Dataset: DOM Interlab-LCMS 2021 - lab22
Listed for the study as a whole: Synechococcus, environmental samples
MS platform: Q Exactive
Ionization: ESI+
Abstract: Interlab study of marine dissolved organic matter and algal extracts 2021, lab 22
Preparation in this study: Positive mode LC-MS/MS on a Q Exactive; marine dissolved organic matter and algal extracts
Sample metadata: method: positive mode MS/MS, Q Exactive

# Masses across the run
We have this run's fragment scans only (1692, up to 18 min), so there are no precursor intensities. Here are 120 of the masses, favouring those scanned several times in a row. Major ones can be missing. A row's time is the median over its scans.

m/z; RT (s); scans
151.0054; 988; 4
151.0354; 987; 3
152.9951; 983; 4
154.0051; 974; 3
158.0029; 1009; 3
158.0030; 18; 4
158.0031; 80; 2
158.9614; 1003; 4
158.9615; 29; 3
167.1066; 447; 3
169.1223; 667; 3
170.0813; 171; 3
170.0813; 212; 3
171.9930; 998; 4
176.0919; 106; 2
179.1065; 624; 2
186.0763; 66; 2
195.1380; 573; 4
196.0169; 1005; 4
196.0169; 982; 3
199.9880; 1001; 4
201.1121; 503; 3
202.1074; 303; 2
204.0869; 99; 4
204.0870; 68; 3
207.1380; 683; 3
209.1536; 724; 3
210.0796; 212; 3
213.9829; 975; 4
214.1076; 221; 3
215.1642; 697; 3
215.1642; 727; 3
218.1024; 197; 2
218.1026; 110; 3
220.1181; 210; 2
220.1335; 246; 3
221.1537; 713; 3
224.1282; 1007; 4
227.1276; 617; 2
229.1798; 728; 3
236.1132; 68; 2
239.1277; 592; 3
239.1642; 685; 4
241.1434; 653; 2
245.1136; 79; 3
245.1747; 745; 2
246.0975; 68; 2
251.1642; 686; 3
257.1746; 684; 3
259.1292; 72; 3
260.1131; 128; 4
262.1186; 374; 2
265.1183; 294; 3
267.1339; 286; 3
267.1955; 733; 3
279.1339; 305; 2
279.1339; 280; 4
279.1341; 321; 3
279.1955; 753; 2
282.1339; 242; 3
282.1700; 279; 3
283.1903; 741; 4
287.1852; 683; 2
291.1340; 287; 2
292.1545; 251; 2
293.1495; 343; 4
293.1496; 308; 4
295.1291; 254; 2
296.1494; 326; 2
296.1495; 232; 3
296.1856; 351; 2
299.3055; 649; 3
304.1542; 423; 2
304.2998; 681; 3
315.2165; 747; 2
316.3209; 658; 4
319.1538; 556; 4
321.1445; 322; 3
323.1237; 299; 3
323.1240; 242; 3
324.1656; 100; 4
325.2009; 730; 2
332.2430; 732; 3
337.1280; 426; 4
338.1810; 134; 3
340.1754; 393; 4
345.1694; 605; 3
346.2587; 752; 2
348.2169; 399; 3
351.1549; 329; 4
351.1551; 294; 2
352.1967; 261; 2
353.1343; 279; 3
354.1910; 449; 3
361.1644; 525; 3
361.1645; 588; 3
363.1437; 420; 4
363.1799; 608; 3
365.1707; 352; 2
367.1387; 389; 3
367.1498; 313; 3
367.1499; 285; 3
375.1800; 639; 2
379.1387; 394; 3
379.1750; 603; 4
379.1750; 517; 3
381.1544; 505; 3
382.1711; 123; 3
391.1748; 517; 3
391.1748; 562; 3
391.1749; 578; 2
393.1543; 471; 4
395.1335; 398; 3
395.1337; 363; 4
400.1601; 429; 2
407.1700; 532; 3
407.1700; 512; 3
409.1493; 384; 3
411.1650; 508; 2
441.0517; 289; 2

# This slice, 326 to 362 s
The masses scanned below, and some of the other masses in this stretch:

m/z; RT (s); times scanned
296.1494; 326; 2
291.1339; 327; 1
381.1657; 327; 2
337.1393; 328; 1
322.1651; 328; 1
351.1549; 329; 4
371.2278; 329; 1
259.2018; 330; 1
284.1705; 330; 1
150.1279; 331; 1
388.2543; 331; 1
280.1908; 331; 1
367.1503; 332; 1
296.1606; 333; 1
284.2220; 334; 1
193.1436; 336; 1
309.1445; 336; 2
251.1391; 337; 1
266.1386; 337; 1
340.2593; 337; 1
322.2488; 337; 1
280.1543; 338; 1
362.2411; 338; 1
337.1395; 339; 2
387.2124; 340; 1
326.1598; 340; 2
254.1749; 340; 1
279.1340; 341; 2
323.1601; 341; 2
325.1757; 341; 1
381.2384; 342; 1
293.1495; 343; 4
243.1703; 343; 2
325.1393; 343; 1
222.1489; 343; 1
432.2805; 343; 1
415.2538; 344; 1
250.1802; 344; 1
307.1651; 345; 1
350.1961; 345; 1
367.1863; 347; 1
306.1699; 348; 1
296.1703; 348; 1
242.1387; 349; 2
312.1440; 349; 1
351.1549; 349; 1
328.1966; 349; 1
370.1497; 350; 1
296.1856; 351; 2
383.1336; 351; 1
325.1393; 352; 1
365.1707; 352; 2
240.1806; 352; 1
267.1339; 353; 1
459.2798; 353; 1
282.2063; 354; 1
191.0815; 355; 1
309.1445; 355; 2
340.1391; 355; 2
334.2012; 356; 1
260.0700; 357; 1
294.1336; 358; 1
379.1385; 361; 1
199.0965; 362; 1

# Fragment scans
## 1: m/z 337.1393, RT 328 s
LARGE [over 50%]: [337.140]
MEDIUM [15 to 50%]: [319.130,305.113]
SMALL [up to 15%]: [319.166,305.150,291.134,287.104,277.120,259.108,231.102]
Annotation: The ion is C16H21N2O6+.
Peaks: 231.102 C14H15O3+ | 259.108 C14H15N2O3+ loss of C2H6O3 | 287.104 C15H15N2O4+ | 291.134 C15H19N2O4+ loss of CH2O2 | 305.113 C15H17N2O5+ loss of CH4O | 337.140 C16H21N2O6+ (precursor)

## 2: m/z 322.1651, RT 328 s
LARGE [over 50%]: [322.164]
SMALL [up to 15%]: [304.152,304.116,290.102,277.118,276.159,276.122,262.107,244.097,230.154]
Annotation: Best ion formula, uncertain: C17H24NO5+.
Peaks: 230.154 C15H20NO+ loss of C2H4O4 | 244.097 C14H14NO3+ | 262.107 C14H16NO4+ loss of C3H8O | 276.122 C15H18NO4+ loss of C2H6O | 276.159 C16H22NO3+ loss of CH2O2 | 322.164 C17H24NO5+ (precursor)

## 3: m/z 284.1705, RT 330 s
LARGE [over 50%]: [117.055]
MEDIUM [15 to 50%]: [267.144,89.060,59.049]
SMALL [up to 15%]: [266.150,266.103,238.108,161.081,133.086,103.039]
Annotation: [M+NH4]+ of C11H22O7; best candidate, uncertain: COC(=O)COCCOCCOCCOCCO.
Peaks: 59.049 C3H7O+ | 89.060 C4H9O2+ | 117.055 C5H9O3+ | 133.086 C6H13O3+ | 267.144 C11H23O7+ loss of NH3
Ranked candidates for C11H22O7 [M+NH4]+: COC(=O)COCCOCCOCCOCCO (0.67) | other (0.33)

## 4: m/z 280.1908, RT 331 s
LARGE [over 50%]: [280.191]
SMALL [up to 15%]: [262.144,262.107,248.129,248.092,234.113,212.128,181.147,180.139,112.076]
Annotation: Best ion formula, uncertain: C16H26NO3+.
Peaks: 112.076 C6H10NO+ | 180.139 C11H18NO+ | 212.128 C11H18NO3+ loss of C5H8 | 280.191 C16H26NO3+ (precursor)

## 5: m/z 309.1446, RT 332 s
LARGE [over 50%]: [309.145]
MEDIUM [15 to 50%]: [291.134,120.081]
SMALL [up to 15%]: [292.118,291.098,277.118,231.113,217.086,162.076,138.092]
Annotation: C15H21N2O5+; most likely C15H20N2O5 as [M+H]+. No structure assigned.
Peaks: 120.081 C8H10N+ | 138.092 C8H12NO+ | 162.076 C6H12NO4+ | 217.086 C13H13O3+ loss of C2H8N2O2 | 231.113 C13H15N2O2+ loss of C2H6O3 | 277.118 C14H17N2O4+ loss of CH4O | 291.134 C15H19N2O4+ loss of H2O | 292.118 C15H18NO5+ loss of NH3 | 309.145 C15H21N2O5+ (precursor)

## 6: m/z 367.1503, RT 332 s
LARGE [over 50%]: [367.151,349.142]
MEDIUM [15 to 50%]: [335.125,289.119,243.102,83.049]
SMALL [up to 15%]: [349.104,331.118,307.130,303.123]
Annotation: Best ion formula, uncertain: C17H23N2O7+. This scan alone may not settle the call.
Peaks: 83.049 C5H7O+ | 243.102 C15H15O3+ | 289.119 C15H17N2O4+ loss of C2H6O3 | 307.130 C15H19N2O5+ loss of C2H4O2 | 335.125 C16H19N2O6+ loss of CH4O | 367.151 C17H23N2O7+ (precursor)

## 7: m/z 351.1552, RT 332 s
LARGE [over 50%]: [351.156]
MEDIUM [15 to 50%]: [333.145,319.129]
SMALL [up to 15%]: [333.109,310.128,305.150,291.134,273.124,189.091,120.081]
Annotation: Best ion formula, uncertain: C17H23N2O6+. This scan alone may not settle the call.
Peaks: 120.081 C8H10N+ | 189.091 C12H13O2+ | 273.124 C15H17N2O3+ loss of C2H6O3 | 291.134 C15H19N2O4+ loss of C2H4O2 | 305.150 C16H21N2O4+ loss of CH2O2 | 310.128 C15H20NO6+ loss of C2H3N | 319.129 C16H19N2O5+ loss of CH4O | 333.145 C17H21N2O5+ loss of H2O | 351.156 C17H23N2O6+ (precursor)

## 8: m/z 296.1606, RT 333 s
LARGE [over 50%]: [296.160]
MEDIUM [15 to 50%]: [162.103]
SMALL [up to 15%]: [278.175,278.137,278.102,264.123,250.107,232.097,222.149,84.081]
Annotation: Best ion formula, uncertain: C14H22N3O4+. Another ion of the same compound would help confirm this.
Peaks: 84.081 C5H10N+ | 162.103 C9H12N3+ | 222.149 C13H20NO2+ loss of CH2N2O2 | 232.097 C13H14NO3+ | 250.107 C13H16NO4+ loss of CH6N2 | 296.160 C14H22N3O4+ (precursor)

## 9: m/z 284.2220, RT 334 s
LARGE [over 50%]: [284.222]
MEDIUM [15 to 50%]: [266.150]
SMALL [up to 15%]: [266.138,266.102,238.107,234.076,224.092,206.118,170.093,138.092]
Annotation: Best ion formula, uncertain: C16H30NO3+.

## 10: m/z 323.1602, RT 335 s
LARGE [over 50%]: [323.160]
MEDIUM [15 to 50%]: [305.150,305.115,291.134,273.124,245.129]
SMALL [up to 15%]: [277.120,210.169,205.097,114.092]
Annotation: Best ion formula, uncertain: C16H23N2O5+. This scan alone may not settle the call.
Peaks: 114.092 C6H12NO+ | 205.097 C11H13N2O2+ | 245.129 C14H17N2O2+ loss of C2H6O3 | 273.124 C15H17N2O3+ | 291.134 C15H19N2O4+ loss of CH4O | 305.150 C16H21N2O4+ loss of H2O | 323.160 C16H23N2O5+ (precursor)

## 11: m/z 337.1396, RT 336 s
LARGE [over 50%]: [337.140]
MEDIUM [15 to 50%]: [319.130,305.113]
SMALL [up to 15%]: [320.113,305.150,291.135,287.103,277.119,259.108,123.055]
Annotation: C16H21N2O6+; most likely C16H20N2O6 as [M+H]+. No structure assigned.
Peaks: 123.055 C6H7N2O+ | 259.108 C14H15N2O3+ loss of C2H6O3 | 287.103 C15H15N2O4+ | 291.135 C15H19N2O4+ loss of CH2O2 | 305.113 C15H17N2O5+ loss of CH4O | 320.113 C16H18NO6+ loss of NH3 | 337.140 C16H21N2O6+ (precursor)

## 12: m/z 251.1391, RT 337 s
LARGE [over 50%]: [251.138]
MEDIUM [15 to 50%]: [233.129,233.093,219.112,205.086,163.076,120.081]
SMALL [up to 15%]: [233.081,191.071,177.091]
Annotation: C13H19N2O3+; most likely C13H18N2O3 as [M+H]+. No structure assigned.
Peaks: 120.081 C8H10N+ | 163.076 C10H11O2+ loss of C3H8N2O | 177.091 C11H13O2+ loss of C2H6N2O | 191.071 C11H11O3+ loss of C2H8N2 | 205.086 C12H13O3+ loss of CH6N2 | 219.112 C12H15N2O2+ loss of CH4O | 233.129 C13H17N2O2+ loss of H2O | 251.138 C13H19N2O3+ (precursor)

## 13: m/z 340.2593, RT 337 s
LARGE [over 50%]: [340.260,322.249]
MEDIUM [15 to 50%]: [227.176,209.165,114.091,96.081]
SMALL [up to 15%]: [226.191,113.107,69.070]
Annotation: [M+H]+ of C18H33N3O3, probably O=C1CCCCCNC(=O)CCCCCNC(=O)CCCCCN1.
Peaks: 96.081 C6H10N+ | 113.107 C6H13N2+ | 114.091 C6H12NO+ | 209.165 C12H21N2O+ | 226.191 C12H24N3O+ | 227.176 C12H23N2O2+ | 322.249 C18H32N3O2+ loss of H2O | 340.260 C18H34N3O3+ (precursor)
Ranked candidates for C18H33N3O3 [M+H]+: O=C1CCCCCNC(=O)CCCCCNC(=O)CCCCCN1 (0.75) | other (0.25)

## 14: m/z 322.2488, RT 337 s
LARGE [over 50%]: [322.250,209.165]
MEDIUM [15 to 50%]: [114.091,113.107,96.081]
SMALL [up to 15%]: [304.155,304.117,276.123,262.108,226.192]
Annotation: Comes out with scan 13, and the two masses fit one molecule, C18H33N3O3, as [M+H]+ there and [M+H-H2O]+ here. The ion is then C18H32N3O2+.
Peaks: 96.081 C6H10N+ | 113.107 C6H13N2+ | 114.091 C6H12NO+ | 209.165 C12H21N2O+ | 226.192 C12H24N3O+ loss of C6H8O | 322.250 C18H32N3O2+ (precursor)

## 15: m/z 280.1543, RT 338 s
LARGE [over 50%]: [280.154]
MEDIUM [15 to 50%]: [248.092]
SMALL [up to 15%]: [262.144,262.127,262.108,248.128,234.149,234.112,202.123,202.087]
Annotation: The ion is C15H22NO4+.
Peaks: 202.087 C12H12NO2+ | 202.123 C13H16NO+ loss of C2H6O3 | 234.112 C13H16NO3+ loss of C2H6O | 234.149 C14H20NO2+ loss of CH2O2 | 248.128 C14H18NO3+ loss of CH4O | 262.144 C15H20NO3+ loss of H2O | 280.154 C15H22NO4+ (precursor)

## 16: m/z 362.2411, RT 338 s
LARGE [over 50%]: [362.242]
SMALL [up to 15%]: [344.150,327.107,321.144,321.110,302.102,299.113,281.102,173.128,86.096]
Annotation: Appears at about the same time as scan 13, and the two masses fit one molecule, C18H33N3O3, as [M+H]+ there and [M+Na]+ here. The ion is then C18H33N3NaO3+.

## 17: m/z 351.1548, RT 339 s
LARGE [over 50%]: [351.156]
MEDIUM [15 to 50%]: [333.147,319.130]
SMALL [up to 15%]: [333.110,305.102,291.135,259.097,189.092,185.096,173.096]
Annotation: Best ion formula, uncertain: C17H23N2O6+.
Peaks: 173.096 C12H13O+ | 185.096 C13H13O+ | 189.092 C12H13O2+ | 259.097 C15H15O4+ loss of C2H8N2O2 | 291.135 C15H19N2O4+ loss of C2H4O2 | 305.102 C16H17O6+ loss of CH6N2 | 319.130 C16H19N2O5+ loss of CH4O | 351.156 C17H23N2O6+ (precursor)

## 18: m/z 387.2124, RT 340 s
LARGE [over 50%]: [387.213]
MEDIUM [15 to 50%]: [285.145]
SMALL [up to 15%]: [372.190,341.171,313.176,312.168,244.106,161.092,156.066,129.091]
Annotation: Tentative formulas, best first: C18H31N2O7+ 0.57. If right, neutral C18H30N2O7, [M+H]+. Assuming C18H31N2O7+: peaks explained: 341.171 C16H25N2O6+, 313.176 C15H25N2O5+, 285.145 C13H21N2O5+, 161.092 C6H13N2O3+, 156.066 C7H10NO3+, 129.091 C7H13O2+.

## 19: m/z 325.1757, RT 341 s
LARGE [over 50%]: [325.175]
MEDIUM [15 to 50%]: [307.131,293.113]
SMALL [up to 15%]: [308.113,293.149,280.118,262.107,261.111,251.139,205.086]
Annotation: C16H25N2O5+; most likely C16H24N2O5 as [M+H]+. No structure assigned. This scan alone may not settle the call.
Peaks: 205.086 C12H13O3+ | 251.139 C13H19N2O3+ loss of C3H6O2 | 262.107 C14H16NO4+ | 280.118 C14H18NO5+ loss of C2H7N | 325.175 C16H25N2O5+ (precursor)
Ranked candidates for C16H24N2O5 [M+H]+: COC1=C(NC2=CCCCC2)CC(O)(CO)CC1=NCC(=O)O (in silico) (0.11) | other (0.89)

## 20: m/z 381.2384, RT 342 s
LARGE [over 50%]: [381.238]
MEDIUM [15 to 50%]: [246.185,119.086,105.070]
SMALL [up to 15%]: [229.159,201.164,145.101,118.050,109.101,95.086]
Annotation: By mass alone: 145.101 C11H13+, 119.086 C9H11+, 118.050 C4H8NO3+, 109.101 C8H13+, 105.070 C8H9+, 95.086 C7H11+. Tentative formulas, best first: C20H33N2O5+ 0.48.

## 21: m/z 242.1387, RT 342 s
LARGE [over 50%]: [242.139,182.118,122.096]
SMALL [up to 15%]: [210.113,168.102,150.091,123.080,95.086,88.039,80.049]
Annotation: [M+H]+ of C12H19NO4; best candidate, uncertain: C=C(C)C1CNC(C(=O)OC)C1CC(=O)OC. Class: Carboxylic acids and derivatives.
Peaks: 80.049 C5H6N+ | 88.039 C3H6NO2+ | 95.086 C7H11+ | 122.096 C8H12N+ | 150.091 C9H12NO+ loss of C3H8O3 | 168.102 C9H14NO2+ loss of C3H6O2 | 182.118 C10H16NO2+ loss of C2H4O2 | 242.139 C12H20NO4+ (precursor)
Ranked candidates for C12H19NO4 [M+H]+: C=C(C)C1CNC(C(=O)OC)C1CC(=O)OC (0.63) | other (0.37)

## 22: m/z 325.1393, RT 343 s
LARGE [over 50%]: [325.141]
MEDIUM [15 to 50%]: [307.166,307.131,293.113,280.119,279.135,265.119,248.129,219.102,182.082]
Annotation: Best ion formula, uncertain: C15H21N2O6+.
Peaks: 182.082 C9H12NO3+ | 219.102 C13H15O3+ | 248.129 C14H18NO3+ loss of CH3NO3 | 265.119 C13H17N2O4+ loss of C2H4O2 | 279.135 C14H19N2O4+ loss of CH2O2 | 280.119 C14H18NO5+ loss of CH3NO | 293.113 C14H17N2O5+ loss of CH4O | 325.141 C15H21N2O6+ (precursor)

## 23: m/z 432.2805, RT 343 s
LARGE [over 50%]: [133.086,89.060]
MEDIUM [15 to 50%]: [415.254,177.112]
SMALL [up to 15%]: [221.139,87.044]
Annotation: [M+NH4]+ of C18H38O10, probably Nonaethylene glycol, OCCOCCOCCOCCOCCOCCOCCOCCOCCO.
Peaks: 87.044 C4H7O2+ | 89.060 C4H9O2+ | 133.086 C6H13O3+ | 177.112 C8H17O4+ | 415.254 C18H39O10+ loss of NH3
Ranked candidates for C18H38O10 [M+NH4]+: Nonaethylene glycol, OCCOCCOCCOCCOCCOCCOCCOCCOCCO (0.88) | other (0.12)

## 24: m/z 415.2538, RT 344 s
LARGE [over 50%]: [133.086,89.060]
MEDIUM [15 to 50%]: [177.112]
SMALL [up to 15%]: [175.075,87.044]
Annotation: Comes out with scan 23, and together they fit one molecule, C18H38O10, as [M+NH4]+ there and [M+H]+ here. [M+H]+ of C18H38O10, probably Nonaethylene glycol, OCCOCCOCCOCCOCCOCCOCCOCCOCCO.
Peaks: 89.060 C4H9O2+ | 133.086 C6H13O3+ | 177.112 C8H17O4+
Ranked candidates for C18H38O10 [M+H]+: Nonaethylene glycol, OCCOCCOCCOCCOCCOCCOCCOCCOCCO (0.89) | other (0.11)

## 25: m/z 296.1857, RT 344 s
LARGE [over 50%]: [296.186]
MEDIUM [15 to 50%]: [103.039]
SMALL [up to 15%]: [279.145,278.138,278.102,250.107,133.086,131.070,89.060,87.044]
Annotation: C16H26NO4+; most likely C16H25NO4 as [M+H]+. No structure assigned.
Peaks: 87.044 C4H7O2+ | 103.039 C4H7O3+ | 131.070 C6H11O3+ | 296.186 C16H26NO4+ (precursor)

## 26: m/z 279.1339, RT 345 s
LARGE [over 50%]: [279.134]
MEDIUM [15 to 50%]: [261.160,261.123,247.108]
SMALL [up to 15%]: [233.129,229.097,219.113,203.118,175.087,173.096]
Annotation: Best ion formula, uncertain: C14H19N2O4+.
Peaks: 173.096 C12H13O+ | 175.087 C10H11N2O+ | 203.118 C12H15N2O+ loss of C2H4O3 | 219.113 C12H15N2O2+ loss of C2H4O2 | 229.097 C13H13N2O2+ | 233.129 C13H17N2O2+ loss of CH2O2 | 247.108 C13H15N2O3+ loss of CH4O | 261.123 C14H17N2O3+ loss of H2O | 279.134 C14H19N2O4+ (precursor)

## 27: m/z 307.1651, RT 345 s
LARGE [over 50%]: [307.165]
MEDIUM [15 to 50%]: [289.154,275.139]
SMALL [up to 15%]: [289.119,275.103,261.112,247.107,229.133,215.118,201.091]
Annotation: Appears at about the same time as scan 19, and the two masses fit one molecule, C16H24N2O5, as [M+H]+ there and [M+H-H2O]+ here. The ion is then C16H23N2O4+.
Peaks: 201.091 C13H13O2+ | 215.118 C13H15N2O+ loss of C3H8O3 | 229.133 C14H17N2O+ loss of C2H6O3 | 247.107 C13H15N2O3+ loss of C3H8O | 261.112 C15H17O4+ loss of CH6N2 | 275.139 C15H19N2O3+ loss of CH4O | 289.154 C16H21N2O3+ loss of H2O | 307.165 C16H23N2O4+ (precursor)

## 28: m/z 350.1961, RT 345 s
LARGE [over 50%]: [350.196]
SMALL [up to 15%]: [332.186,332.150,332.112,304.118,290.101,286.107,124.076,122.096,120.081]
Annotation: Best ion formula, uncertain: C19H28NO5+.
Peaks: 120.081 C8H10N+ | 122.096 C8H12N+ | 124.076 C7H10NO+ | 332.186 C19H26NO4+ loss of H2O | 350.196 C19H28NO5+ (precursor)

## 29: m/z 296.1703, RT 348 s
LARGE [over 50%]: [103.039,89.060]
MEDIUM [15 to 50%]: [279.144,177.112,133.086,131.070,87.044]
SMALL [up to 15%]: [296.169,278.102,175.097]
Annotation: [M+NH4]+ of C12H22O7; best candidate, uncertain: 1,4,7,10,13,16-hexaoxacyclooctadecan-2-one, O=C1COCCOCCOCCOCCOCCO1.
Peaks: 87.044 C4H7O2+ | 89.060 C4H9O2+ | 103.039 C4H7O3+ | 131.070 C6H11O3+ | 133.086 C6H13O3+ | 175.097 C8H15O4+ | 177.112 C8H17O4+ | 279.144 C12H23O7+ loss of NH3 | 296.169 C12H26NO7+ (precursor)
Ranked candidates for C12H22O7 [M+NH4]+: 1,4,7,10,13,16-hexaoxacyclooctadecan-2-one, O=C1COCCOCCOCCOCCOCCO1 (0.65) | other (0.35)

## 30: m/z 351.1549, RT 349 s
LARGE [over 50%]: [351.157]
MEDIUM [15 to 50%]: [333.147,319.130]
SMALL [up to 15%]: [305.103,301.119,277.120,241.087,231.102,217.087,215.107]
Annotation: The ion is C17H23N2O6+.
Peaks: 215.107 C14H15O2+ | 217.087 C13H13O3+ | 231.102 C14H15O3+ | 241.087 C15H13O3+ | 301.119 C16H17N2O4+ | 305.103 C16H17O6+ loss of CH6N2 | 319.130 C16H19N2O5+ loss of CH4O | 351.157 C17H23N2O6+ (precursor)

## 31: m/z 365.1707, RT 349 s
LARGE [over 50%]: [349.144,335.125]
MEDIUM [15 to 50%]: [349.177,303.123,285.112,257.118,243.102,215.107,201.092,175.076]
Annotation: C18H25N2O6+; most likely C18H21NO6 as [M+NH4]+. No structure assigned.
Peaks: 175.076 C11H11O2+ | 201.092 C13H13O2+ | 215.107 C14H15O2+ | 243.102 C15H15O3+ | 257.118 C16H17O3+ | 285.112 C17H17O4+ | 303.123 C17H19O5+ loss of CH6N2O | 335.125 C16H19N2O6+ loss of C2H6

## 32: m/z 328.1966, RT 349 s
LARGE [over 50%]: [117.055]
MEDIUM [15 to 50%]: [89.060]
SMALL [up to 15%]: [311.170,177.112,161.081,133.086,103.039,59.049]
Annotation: [M+NH4]+ of C13H26O8, probably COC(=O)COCCOCCOCCOCCOCCO.
Peaks: 59.049 C3H7O+ | 89.060 C4H9O2+ | 103.039 C4H7O3+ | 117.055 C5H9O3+ | 133.086 C6H13O3+ | 161.081 C7H13O4+ | 177.112 C8H17O4+ | 311.170 C13H27O8+ loss of NH3
Ranked candidates for C13H26O8 [M+NH4]+: COC(=O)COCCOCCOCCOCCOCCO (0.72) | other (0.28)

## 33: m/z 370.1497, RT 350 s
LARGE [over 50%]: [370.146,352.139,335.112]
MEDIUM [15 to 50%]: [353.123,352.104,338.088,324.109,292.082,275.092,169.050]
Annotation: Losses from the precursor: NH3 to 353.123, H2O to 352.139, H2O + NH3 to 335.112, C2H6O to 324.109. By mass alone: 169.050 C8H9O4+.

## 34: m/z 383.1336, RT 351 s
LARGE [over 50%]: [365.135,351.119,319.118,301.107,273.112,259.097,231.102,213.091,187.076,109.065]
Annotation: Best ion formula, uncertain: C18H23O9+.
Peaks: 109.065 C7H9O+ | 187.076 C12H11O2+ | 213.091 C14H13O2+ | 231.102 C14H15O3+ | 259.097 C15H15O4+ | 273.112 C16H17O4+ | 301.107 C17H17O5+ | 319.118 C17H19O6+ loss of CH2O2 + H2O

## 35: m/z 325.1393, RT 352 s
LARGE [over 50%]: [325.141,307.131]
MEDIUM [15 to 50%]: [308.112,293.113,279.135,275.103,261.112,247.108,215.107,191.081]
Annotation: The ion is C15H21N2O6+.
Peaks: 191.081 C10H11N2O2+ | 215.107 C14H15O2+ | 247.108 C13H15N2O3+ loss of C2H6O3 | 275.103 C14H15N2O4+ | 293.113 C14H17N2O5+ loss of CH4O | 308.112 C15H18NO6+ loss of NH3 | 325.141 C15H21N2O6+ (precursor)

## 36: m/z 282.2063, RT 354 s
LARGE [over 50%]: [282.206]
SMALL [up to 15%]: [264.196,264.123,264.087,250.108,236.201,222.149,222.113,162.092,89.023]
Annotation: The ion is C16H28NO3+.

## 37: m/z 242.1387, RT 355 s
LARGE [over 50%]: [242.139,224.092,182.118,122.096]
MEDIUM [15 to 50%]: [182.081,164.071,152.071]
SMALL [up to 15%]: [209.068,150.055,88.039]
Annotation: Best ion formula, uncertain: C12H20NO4+. This spectrum alone may not be enough to confirm it.
Peaks: 88.039 C3H6NO2+ | 122.096 C8H12N+ | 152.071 C8H10NO2+ loss of C4H10O2 | 164.071 C9H10NO2+ | 182.081 C9H12NO3+ loss of C3H8O | 182.118 C10H16NO2+ loss of C2H4O2 | 242.139 C12H20NO4+ (precursor)
Ranked candidates for C12H19NO4 [M+H]+: C=C(C)C1CNC(C(=O)OC)C1CC(=O)OC (0.38) | other (0.62)

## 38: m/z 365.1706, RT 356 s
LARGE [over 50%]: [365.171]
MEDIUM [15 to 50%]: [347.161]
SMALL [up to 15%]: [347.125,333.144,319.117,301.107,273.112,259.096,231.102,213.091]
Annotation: Best ion formula, uncertain: C18H25N2O6+.
Peaks: 213.091 C14H13O2+ | 231.102 C14H15O3+ | 259.096 C15H15O4+ | 273.112 C16H17O4+ loss of C2H8N2O2 | 301.107 C17H17O5+ | 319.117 C17H19O6+ loss of CH6N2 | 333.144 C17H21N2O5+ loss of CH4O | 347.161 C18H23N2O5+ loss of H2O | 365.171 C18H25N2O6+ (precursor)

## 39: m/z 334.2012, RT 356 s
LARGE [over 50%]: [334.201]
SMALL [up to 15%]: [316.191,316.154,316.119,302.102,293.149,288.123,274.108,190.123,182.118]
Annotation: C19H28NO4+; most likely C19H27NO4 as [M+H]+. No structure assigned.
Peaks: 182.118 C10H16NO2+ | 190.123 C12H16NO+ | 316.191 C19H26NO3+ loss of H2O | 334.201 C19H28NO4+ (precursor)

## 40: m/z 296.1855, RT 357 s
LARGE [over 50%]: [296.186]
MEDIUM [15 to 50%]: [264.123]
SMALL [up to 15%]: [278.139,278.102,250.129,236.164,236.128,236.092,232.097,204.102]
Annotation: Losses from the precursor: C2H4O2 to 236.164.

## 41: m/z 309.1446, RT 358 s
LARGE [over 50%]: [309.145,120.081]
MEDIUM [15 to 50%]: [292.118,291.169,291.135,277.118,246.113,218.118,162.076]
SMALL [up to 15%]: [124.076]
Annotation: C15H21N2O5+; most likely C15H20N2O5 as [M+H]+. No structure assigned.
Peaks: 120.081 C8H10N+ | 124.076 C7H10NO+ | 162.076 C6H12NO4+ | 218.118 C13H16NO2+ loss of C2H5NO3 | 246.113 C14H16NO3+ loss of CH5NO2 | 277.118 C14H17N2O4+ loss of CH4O | 292.118 C15H18NO5+ loss of NH3 | 309.145 C15H21N2O5+ (precursor)

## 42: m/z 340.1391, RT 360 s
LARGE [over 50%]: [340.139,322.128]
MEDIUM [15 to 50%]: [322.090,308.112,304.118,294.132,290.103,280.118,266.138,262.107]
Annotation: The ion is C16H22NO7+.
Peaks: 262.107 C14H16NO4+ loss of C2H6O3 | 266.138 C14H20NO4+ loss of C2H2O3 | 280.118 C14H18NO5+ loss of C2H4O2 | 290.103 C15H16NO5+ | 304.118 C16H18NO5+ loss of 2 H2O | 322.128 C16H20NO6+ loss of H2O | 340.139 C16H22NO7+ (precursor)

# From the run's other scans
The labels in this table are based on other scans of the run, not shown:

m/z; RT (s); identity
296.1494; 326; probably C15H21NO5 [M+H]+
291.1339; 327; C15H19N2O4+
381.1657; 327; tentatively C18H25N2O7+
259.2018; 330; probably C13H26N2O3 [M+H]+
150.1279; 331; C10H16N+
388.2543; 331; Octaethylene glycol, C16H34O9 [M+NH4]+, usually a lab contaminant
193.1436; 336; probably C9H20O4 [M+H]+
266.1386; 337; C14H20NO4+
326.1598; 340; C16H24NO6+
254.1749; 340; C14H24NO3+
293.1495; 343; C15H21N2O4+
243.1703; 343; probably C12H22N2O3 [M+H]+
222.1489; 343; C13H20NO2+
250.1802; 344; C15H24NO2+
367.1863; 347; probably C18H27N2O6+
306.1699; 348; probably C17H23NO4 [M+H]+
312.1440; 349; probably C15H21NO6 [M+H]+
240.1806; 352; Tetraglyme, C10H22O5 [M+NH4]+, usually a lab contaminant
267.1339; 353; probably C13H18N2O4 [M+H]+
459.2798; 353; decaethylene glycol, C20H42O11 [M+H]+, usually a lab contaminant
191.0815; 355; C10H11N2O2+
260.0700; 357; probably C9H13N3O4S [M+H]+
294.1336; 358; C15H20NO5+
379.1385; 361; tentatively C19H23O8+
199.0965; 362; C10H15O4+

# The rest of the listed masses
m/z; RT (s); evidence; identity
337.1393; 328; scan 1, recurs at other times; C16H21N2O6+ (perhaps background, or a peak's tail)
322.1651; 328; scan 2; tentatively C17H24NO5+
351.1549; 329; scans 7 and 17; tentatively C17H23N2O6+
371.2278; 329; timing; probably [M+H]+ of the molecule that gives 388.2543 (Octaethylene glycol), usually a lab contaminant
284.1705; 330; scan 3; tentatively COC(=O)COCCOCCOCCOCCO, C11H22O7 [M+NH4]+, usually a lab contaminant
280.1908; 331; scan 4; tentatively C16H26NO3+
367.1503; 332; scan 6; tentatively C17H23N2O7+
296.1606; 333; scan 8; tentatively C14H22N3O4+
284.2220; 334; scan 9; tentatively C16H30NO3+
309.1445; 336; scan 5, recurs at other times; probably C15H20N2O5 [M+H]+ (perhaps background, or a peak's tail)
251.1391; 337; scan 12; probably C13H18N2O3 [M+H]+
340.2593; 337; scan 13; likely O=C1CCCCCNC(=O)CCCCCNC(=O)CCCCCN1, C18H33N3O3 [M+H]+, usually a lab contaminant
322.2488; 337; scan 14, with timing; probably [M+H-H2O]+ of the molecule that gives 340.2593 (likely O=C1CCCCCNC(=O)CCCCCNC(=O)CCCCCN1), usually a lab contaminant
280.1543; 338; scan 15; C15H22NO4+
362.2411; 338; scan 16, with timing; probably [M+Na]+ of the molecule that gives 340.2593 (likely O=C1CCCCCNC(=O)CCCCCNC(=O)CCCCCN1), usually a lab contaminant
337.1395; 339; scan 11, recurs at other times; probably C16H20N2O6 [M+H]+ (perhaps background, or a peak's tail)
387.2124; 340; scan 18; no label
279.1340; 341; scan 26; tentatively C14H19N2O4+
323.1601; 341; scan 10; tentatively C16H23N2O5+
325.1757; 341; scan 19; probably C16H24N2O5 [M+H]+
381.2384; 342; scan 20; no label
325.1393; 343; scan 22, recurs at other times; tentatively C15H21N2O6+ (perhaps background, or a peak's tail)
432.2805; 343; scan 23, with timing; probably [M+NH4]+ of the molecule that gives 415.2538 (likely Nonaethylene glycol), usually a lab contaminant
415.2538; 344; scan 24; likely Nonaethylene glycol, C18H38O10 [M+H]+, usually a lab contaminant
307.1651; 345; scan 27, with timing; probably [M+H-H2O]+ of the molecule that gives 325.1757 (C16H24N2O5)
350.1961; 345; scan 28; tentatively C19H28NO5+
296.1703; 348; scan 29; tentatively 1,4,7,10,13,16-hexaoxacyclooctadecan-2-one, C12H22O7 [M+NH4]+, usually a lab contaminant
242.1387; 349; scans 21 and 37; tentatively C=C(C)C1CNC(C(=O)OC)C1CC(=O)OC, C12H19NO4 [M+H]+
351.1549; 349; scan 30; C17H23N2O6+
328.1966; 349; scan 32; likely COC(=O)COCCOCCOCCOCCOCCO, C13H26O8 [M+NH4]+, usually a lab contaminant
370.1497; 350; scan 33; no label
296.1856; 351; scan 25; probably C16H25NO4 [M+H]+
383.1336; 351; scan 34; tentatively C18H23O9+
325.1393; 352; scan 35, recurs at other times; C15H21N2O6+ (perhaps background, or a peak's tail)
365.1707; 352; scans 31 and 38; probably C18H21NO6 [M+NH4]+
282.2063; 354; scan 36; probably C16H28NO3+
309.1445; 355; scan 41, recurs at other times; probably C15H20N2O5 [M+H]+ (perhaps background, or a peak's tail)
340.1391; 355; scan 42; C16H22NO7+
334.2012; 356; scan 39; probably C19H27NO4 [M+H]+

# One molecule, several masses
- At 331 s, 2 masses probably come from one molecule, Octaethylene glycol (C16H34O9), usually a lab contaminant: 388.2543 [M+NH4]+ and 371.2278 [M+H]+.
- At 337 s, 3 masses probably come from one molecule, likely O=C1CCCCCNC(=O)CCCCCNC(=O)CCCCCN1 (C18H33N3O3), usually a lab contaminant: 340.2593 [M+H]+, 362.2411 [M+Na]+ and 322.2488 [M+H-H2O]+.
- At 341 s, 2 masses probably come from one molecule, C16H24N2O5: 325.1757 [M+H]+ and 307.1651 [M+H-H2O]+.
- At 344 s, 2 masses probably come from one molecule, likely Nonaethylene glycol (C18H38O10), usually a lab contaminant: 415.2538 [M+H]+ and 432.2805 [M+NH4]+.